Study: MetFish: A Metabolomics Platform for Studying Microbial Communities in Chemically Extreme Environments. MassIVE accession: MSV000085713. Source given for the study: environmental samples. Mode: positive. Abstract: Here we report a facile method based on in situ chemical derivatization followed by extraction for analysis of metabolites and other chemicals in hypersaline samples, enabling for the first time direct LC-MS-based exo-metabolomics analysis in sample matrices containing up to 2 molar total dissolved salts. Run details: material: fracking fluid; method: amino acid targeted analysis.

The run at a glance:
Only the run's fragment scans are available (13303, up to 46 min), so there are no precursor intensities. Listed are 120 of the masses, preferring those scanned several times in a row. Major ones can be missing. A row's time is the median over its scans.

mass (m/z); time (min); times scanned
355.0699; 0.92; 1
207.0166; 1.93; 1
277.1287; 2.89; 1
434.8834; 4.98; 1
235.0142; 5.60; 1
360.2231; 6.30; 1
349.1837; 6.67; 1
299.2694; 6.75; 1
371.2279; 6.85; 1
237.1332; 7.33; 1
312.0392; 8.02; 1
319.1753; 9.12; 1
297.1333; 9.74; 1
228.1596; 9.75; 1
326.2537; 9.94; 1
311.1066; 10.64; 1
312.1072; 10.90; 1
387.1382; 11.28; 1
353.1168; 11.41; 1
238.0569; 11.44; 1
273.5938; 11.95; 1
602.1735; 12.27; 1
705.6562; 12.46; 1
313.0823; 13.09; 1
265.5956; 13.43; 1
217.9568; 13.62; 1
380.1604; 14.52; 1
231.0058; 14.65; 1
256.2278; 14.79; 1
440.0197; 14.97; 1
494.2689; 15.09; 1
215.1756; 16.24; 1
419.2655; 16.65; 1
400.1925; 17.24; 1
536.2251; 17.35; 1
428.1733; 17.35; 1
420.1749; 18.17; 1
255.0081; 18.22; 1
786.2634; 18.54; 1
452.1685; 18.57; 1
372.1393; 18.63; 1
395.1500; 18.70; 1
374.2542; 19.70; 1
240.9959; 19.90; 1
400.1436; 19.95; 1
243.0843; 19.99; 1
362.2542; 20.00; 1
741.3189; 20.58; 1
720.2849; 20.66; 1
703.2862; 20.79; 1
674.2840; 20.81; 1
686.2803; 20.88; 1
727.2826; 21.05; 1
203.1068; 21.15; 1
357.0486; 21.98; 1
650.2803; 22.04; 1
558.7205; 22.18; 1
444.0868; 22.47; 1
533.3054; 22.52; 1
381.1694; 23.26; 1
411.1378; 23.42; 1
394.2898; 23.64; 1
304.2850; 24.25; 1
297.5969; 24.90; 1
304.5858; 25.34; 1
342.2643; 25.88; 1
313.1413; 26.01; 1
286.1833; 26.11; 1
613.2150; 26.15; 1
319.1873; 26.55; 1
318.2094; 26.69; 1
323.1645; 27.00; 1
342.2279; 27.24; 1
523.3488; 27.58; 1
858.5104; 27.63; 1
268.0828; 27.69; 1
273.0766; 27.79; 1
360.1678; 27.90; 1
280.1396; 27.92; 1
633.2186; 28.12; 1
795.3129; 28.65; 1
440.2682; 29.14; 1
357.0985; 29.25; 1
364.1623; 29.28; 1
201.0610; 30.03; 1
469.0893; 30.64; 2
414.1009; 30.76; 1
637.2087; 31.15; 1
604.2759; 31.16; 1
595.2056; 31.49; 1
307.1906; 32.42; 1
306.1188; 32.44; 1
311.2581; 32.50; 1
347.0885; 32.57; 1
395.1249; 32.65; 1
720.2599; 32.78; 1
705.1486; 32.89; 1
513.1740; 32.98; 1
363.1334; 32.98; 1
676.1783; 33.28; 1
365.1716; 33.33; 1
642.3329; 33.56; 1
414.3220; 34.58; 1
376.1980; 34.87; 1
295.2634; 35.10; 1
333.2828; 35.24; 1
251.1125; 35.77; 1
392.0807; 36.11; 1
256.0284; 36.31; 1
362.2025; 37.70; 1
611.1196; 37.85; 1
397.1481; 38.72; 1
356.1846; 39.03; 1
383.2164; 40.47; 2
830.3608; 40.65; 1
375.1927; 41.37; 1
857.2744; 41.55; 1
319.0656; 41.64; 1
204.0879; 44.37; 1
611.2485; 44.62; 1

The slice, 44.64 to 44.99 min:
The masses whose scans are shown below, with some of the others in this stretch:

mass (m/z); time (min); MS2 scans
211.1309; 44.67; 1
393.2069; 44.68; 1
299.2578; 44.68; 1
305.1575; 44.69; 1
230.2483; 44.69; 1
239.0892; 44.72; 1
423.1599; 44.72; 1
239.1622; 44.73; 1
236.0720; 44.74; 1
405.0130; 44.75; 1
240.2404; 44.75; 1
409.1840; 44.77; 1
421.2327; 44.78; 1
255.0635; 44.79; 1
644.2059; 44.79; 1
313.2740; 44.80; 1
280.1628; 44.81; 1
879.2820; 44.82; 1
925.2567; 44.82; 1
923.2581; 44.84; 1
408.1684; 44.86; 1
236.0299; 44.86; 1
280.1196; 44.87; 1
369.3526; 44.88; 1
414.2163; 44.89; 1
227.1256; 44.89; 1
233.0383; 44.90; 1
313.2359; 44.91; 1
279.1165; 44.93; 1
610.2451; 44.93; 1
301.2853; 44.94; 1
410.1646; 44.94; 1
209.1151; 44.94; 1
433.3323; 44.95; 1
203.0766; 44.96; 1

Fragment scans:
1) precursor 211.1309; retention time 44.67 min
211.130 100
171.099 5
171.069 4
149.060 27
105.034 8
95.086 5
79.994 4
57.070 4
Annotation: Fragments with one fitting formula: 57.070 C4H9+.

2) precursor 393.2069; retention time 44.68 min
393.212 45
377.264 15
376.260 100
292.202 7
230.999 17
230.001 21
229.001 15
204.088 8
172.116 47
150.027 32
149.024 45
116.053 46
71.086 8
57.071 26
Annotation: Fragments with one fitting formula: 71.086 C5H11+, 57.071 C4H9+.

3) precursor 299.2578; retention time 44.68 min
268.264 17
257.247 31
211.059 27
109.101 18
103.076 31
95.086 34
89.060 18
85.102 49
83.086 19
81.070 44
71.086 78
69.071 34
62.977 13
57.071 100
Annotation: Likely the lipid MG 15:0 (C18H36O4, [M+H-H2O]+). Confidence 0.77.
Peaks: 57.071: C4H9+ | 69.071: C5H9+ | 71.086: C5H11+ | 81.070: C6H9+ | 83.086: C6H11+ | 85.102: C6H13+ | 95.086: C7H11+ | 103.076: C5H11O2+ (loss of C13H24O) | 109.101: C8H13+ (loss of C10H22O3)

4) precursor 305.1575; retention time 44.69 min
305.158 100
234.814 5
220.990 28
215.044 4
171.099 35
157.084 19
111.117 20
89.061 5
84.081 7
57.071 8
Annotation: Fragments with one fitting formula: 111.117 C8H15+, 89.061 C4H9O2+, 84.081 C5H10N+, 57.071 C4H9+.

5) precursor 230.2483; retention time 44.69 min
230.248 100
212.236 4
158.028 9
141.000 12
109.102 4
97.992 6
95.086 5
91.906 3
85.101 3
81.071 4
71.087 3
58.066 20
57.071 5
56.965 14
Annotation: The ion is C14H32NO+.

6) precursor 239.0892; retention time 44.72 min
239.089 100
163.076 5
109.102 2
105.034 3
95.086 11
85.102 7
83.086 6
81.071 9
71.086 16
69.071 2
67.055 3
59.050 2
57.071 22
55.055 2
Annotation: Tentatively Lactone G (AA-DEG), O=C1CCCCC(=O)OCCOCCO1 (C10H16O5, [M+Na]+). This ion alone may not settle the call. Confidence 0.51.
Peaks: 55.055: C4H7+ (loss of C6H9NaO5) | 57.071: C4H9+ (loss of C6H7NaO5) | 59.050: C3H7O+ (loss of C7H9NaO4) | 67.055: C5H7+ (loss of C5H9NaO5) | 69.071: C5H9+ (loss of C5H7NaO5) | 71.086: C5H11+ (loss of C5H5NaO5) | 81.071: C6H9+ (loss of C4H7NaO5) | 83.086: C6H11+ (loss of C4H5NaO5) | 85.102: C6H13+ (loss of C4H3NaO5) | 95.086: C7H11+ (loss of C3H5NaO5) | 105.034: C7H5O+ | 109.102: C8H13+ (loss of C2H3NaO5) | 163.076: C10H11O2+ | 239.089: precursor

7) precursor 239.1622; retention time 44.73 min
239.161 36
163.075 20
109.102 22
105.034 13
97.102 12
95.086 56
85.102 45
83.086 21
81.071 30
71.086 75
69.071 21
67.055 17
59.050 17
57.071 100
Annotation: Best ion formula, uncertain: C12H24NaO3+. This spectrum alone may not be enough to confirm it. Confidence 0.60.
Peaks: 57.071: C4H9+ (loss of C8H15NaO3) | 59.050: C3H7O+ (loss of C9H17NaO2) | 67.055: C5H7+ | 69.071: C5H9+ (loss of C7H15NaO3) | 71.086: C5H11+ (loss of C7H13NaO3) | 81.071: C6H9+ | 83.086: C6H11+ (loss of C6H13NaO3) | 85.102: C6H13+ (loss of C6H11NaO3) | 95.086: C7H11+ | 97.102: C7H13+ (loss of C5H11NaO3) | 109.102: C8H13+ | 239.161: precursor

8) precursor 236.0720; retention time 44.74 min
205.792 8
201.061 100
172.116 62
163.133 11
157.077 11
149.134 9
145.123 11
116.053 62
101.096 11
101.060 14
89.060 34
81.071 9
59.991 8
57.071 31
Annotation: Fragments with one fitting formula: 157.077 C10H9N2+, 101.096 C6H13O+, 101.060 C5H9O2+, 89.060 C4H9O2+, 81.071 C6H9+, 57.071 C4H9+.

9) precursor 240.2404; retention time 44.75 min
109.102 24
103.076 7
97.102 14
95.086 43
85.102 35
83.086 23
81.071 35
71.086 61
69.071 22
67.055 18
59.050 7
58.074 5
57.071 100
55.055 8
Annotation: C16H31O+; most likely C16H32O2 as [M+H-H2O]+. No structure assigned. The selected precursor is its M+1 isotope peak. Confidence 0.92.

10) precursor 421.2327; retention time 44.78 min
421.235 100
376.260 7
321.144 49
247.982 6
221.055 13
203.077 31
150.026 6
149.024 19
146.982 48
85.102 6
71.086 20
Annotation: Fragments with one fitting formula: 85.102 C6H13+, 71.086 C5H11+.

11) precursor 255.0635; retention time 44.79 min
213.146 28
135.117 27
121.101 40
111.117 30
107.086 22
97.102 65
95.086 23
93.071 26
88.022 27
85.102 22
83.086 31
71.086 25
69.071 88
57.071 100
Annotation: Fragments with one fitting formula: 97.102 C7H13+, 95.086 C7H11+, 93.071 C7H9+, 85.102 C6H13+, 83.086 C6H11+, 71.086 C5H11+, 69.071 C5H9+, 57.071 C4H9+. Tentative formulas, best first: C8H16O7P+ 0.30; C11H15N2OS2+ 0.10.

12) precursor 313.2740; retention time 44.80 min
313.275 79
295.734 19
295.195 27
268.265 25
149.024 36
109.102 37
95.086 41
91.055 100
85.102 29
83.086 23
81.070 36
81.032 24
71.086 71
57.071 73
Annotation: Likely the lipid MG 16:0 (C19H38O4, [M+H-H2O]+). Confidence 0.75.
Peaks: 57.071: C4H9+ | 71.086: C5H11+ | 81.070: C6H9+ | 83.086: C6H11+ | 85.102: C6H13+ | 91.055: C7H7+ | 95.086: C7H11+ | 109.102: C8H13+ | 313.275: precursor

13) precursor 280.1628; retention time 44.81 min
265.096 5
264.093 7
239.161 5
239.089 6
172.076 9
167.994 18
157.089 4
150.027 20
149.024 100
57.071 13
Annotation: C16H23O4+; most likely C16H22O4 as [M+H]+. No structure assigned. Confidence 0.91. Class: Benzene and substituted derivatives. The selected precursor is its M+1 isotope peak.

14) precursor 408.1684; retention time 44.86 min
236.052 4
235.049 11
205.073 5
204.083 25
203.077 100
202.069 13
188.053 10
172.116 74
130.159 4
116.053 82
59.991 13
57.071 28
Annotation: Fragments with one fitting formula: 57.071 C4H9+. Tentative formulas, best first: C17H30NO8S+ 0.15.

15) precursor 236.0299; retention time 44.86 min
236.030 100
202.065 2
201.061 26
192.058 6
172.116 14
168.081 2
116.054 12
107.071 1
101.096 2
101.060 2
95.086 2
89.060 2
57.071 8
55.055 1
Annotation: Unknown.

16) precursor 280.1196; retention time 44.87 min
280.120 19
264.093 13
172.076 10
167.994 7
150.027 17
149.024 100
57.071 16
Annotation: Best ion formula, uncertain: C14H19N2O2S+. The selected precursor is its M+1 isotope peak.

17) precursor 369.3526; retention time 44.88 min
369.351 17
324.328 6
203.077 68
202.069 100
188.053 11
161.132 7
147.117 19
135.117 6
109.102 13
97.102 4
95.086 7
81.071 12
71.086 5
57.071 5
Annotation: Fragments with one fitting formula: 147.117 C11H15+, 109.102 C8H13+, 95.086 C7H11+, 81.071 C6H9+.

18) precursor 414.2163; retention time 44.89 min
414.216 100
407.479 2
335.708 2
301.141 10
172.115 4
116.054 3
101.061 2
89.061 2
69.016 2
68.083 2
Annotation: Fragments with one fitting formula: 101.061 C5H9O2+, 89.061 C4H9O2+.

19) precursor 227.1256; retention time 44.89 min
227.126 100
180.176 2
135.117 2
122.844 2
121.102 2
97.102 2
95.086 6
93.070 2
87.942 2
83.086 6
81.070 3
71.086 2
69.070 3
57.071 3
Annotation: Best ion formula, uncertain: C10H20NaO4+. This spectrum alone may not be enough to confirm it. Confidence 0.67.
Peaks: 57.071: C4H9+ (loss of C6H11NaO4) | 69.070: C5H9+ (loss of C5H11NaO4) | 71.086: C5H11+ (loss of C5H9NaO4) | 81.070: C6H9+ | 83.086: C6H11+ (loss of C4H9NaO4) | 93.070: C7H9+ | 95.086: C7H11+ | 97.102: C7H13+ (loss of C3H7NaO4) | 121.102: C9H13+ | 135.117: C10H15+ | 227.126: precursor

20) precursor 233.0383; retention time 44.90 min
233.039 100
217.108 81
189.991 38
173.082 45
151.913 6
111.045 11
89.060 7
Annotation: Unassigned.

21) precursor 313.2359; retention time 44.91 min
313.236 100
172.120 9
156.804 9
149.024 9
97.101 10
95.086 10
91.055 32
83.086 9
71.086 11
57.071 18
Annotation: The ion is C18H33O4+. Confidence 0.99.
Peaks: 57.071: C4H9+ | 71.086: C5H11+ | 83.086: C6H11+ | 91.055: C7H7+ | 95.086: C7H11+ | 97.101: C7H13+ | 313.236: precursor

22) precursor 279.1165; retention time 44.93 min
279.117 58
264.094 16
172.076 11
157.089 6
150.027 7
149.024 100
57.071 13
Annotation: C14H19N2O2S+; most likely C14H18N2O2S as [M+H]+. No structure assigned. Much of the strong signal is not assigned to this ion.

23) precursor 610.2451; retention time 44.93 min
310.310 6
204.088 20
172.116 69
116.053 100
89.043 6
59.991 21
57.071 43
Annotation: Fragments with one fitting formula: 57.071 C4H9+. Tentative formulas, best first: C31H41NNaO8S+ 0.49.

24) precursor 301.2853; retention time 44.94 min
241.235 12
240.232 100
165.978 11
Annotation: C17H37N2O2+; most likely C17H36N2O2 as [M+H]+. No structure assigned. Confidence 0.74.
Peaks: 240.232: C15H30NO+ (loss of C2H7NO)

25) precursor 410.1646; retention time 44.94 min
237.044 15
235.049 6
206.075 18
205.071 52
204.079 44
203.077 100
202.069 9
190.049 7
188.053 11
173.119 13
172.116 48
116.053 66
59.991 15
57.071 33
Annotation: Fragments with one fitting formula: 57.071 C4H9+. Tentative formulas, best first: C20H28NO6S+ 0.14.

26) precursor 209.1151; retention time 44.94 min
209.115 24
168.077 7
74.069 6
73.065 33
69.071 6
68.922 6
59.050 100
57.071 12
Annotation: Fragments with one fitting formula: 168.077 C7H10N3O2+, 73.065 C4H9O+, 69.071 C5H9+, 59.050 C3H7O+, 57.071 C4H9+. Tentative formulas, best first: C8H13N6O+ 0.14.

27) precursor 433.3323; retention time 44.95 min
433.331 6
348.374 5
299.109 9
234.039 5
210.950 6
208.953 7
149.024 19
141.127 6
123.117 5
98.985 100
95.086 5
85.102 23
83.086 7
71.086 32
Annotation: Best ion formula, uncertain: C27H45O4+. Much of the strong signal is not assigned to this ion.

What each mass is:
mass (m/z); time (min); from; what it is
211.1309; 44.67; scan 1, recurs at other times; unlabelled (perhaps background, or a peak's tail)
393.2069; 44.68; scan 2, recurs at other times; unlabelled (perhaps background, or a peak's tail)
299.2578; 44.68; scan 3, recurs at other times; likely MG 15:0, C18H36O4 [M+H-H2O]+ (perhaps background, or a peak's tail)
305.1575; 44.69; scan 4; unlabelled
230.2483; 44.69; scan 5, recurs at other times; probably C14H32NO+ (perhaps background, or a peak's tail)
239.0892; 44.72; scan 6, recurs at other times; tentatively Lactone G (AA-DEG), C10H16O5 [M+Na]+, usually a lab contaminant (perhaps background, or a peak's tail)
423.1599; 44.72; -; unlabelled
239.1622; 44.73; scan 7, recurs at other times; tentatively C12H24NaO3+ (perhaps background, or a peak's tail)
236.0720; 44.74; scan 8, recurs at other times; unlabelled (perhaps background, or a peak's tail)
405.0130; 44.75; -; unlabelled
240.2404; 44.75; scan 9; perhaps an isotope peak of C16H31O+
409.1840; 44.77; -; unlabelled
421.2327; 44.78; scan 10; unlabelled
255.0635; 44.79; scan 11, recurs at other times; unlabelled (perhaps background, or a peak's tail)
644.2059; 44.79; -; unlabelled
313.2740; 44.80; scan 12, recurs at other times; likely MG 16:0, C19H38O4 [M+H-H2O]+ (perhaps background, or a peak's tail)
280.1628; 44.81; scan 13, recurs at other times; perhaps an isotope peak of C16H23O4+ (perhaps background, or a peak's tail)
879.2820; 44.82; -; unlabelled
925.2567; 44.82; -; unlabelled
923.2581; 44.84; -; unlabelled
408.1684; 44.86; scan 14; unlabelled
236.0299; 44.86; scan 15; unlabelled
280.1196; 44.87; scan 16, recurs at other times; perhaps an isotope peak of C14H19N2O2S+ (perhaps background, or a peak's tail)
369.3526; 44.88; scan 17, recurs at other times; unlabelled (perhaps background, or a peak's tail)
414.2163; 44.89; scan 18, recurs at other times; unlabelled (perhaps background, or a peak's tail)
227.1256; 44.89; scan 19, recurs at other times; tentatively C10H20NaO4+ (perhaps background, or a peak's tail)
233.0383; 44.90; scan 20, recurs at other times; unlabelled (perhaps background, or a peak's tail)
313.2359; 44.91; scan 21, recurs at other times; C18H33O4+ (perhaps background, or a peak's tail)
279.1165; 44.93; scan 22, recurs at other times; probably C14H18N2O2S [M+H]+ (the spectrum may be mixed) (perhaps background, or a peak's tail)
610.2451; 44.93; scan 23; unlabelled
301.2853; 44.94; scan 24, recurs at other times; probably C17H36N2O2 [M+H]+ (perhaps background, or a peak's tail)
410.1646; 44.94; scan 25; unlabelled
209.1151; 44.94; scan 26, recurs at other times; unlabelled (perhaps background, or a peak's tail)
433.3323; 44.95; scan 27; tentatively C27H45O4+ (the spectrum may be mixed)
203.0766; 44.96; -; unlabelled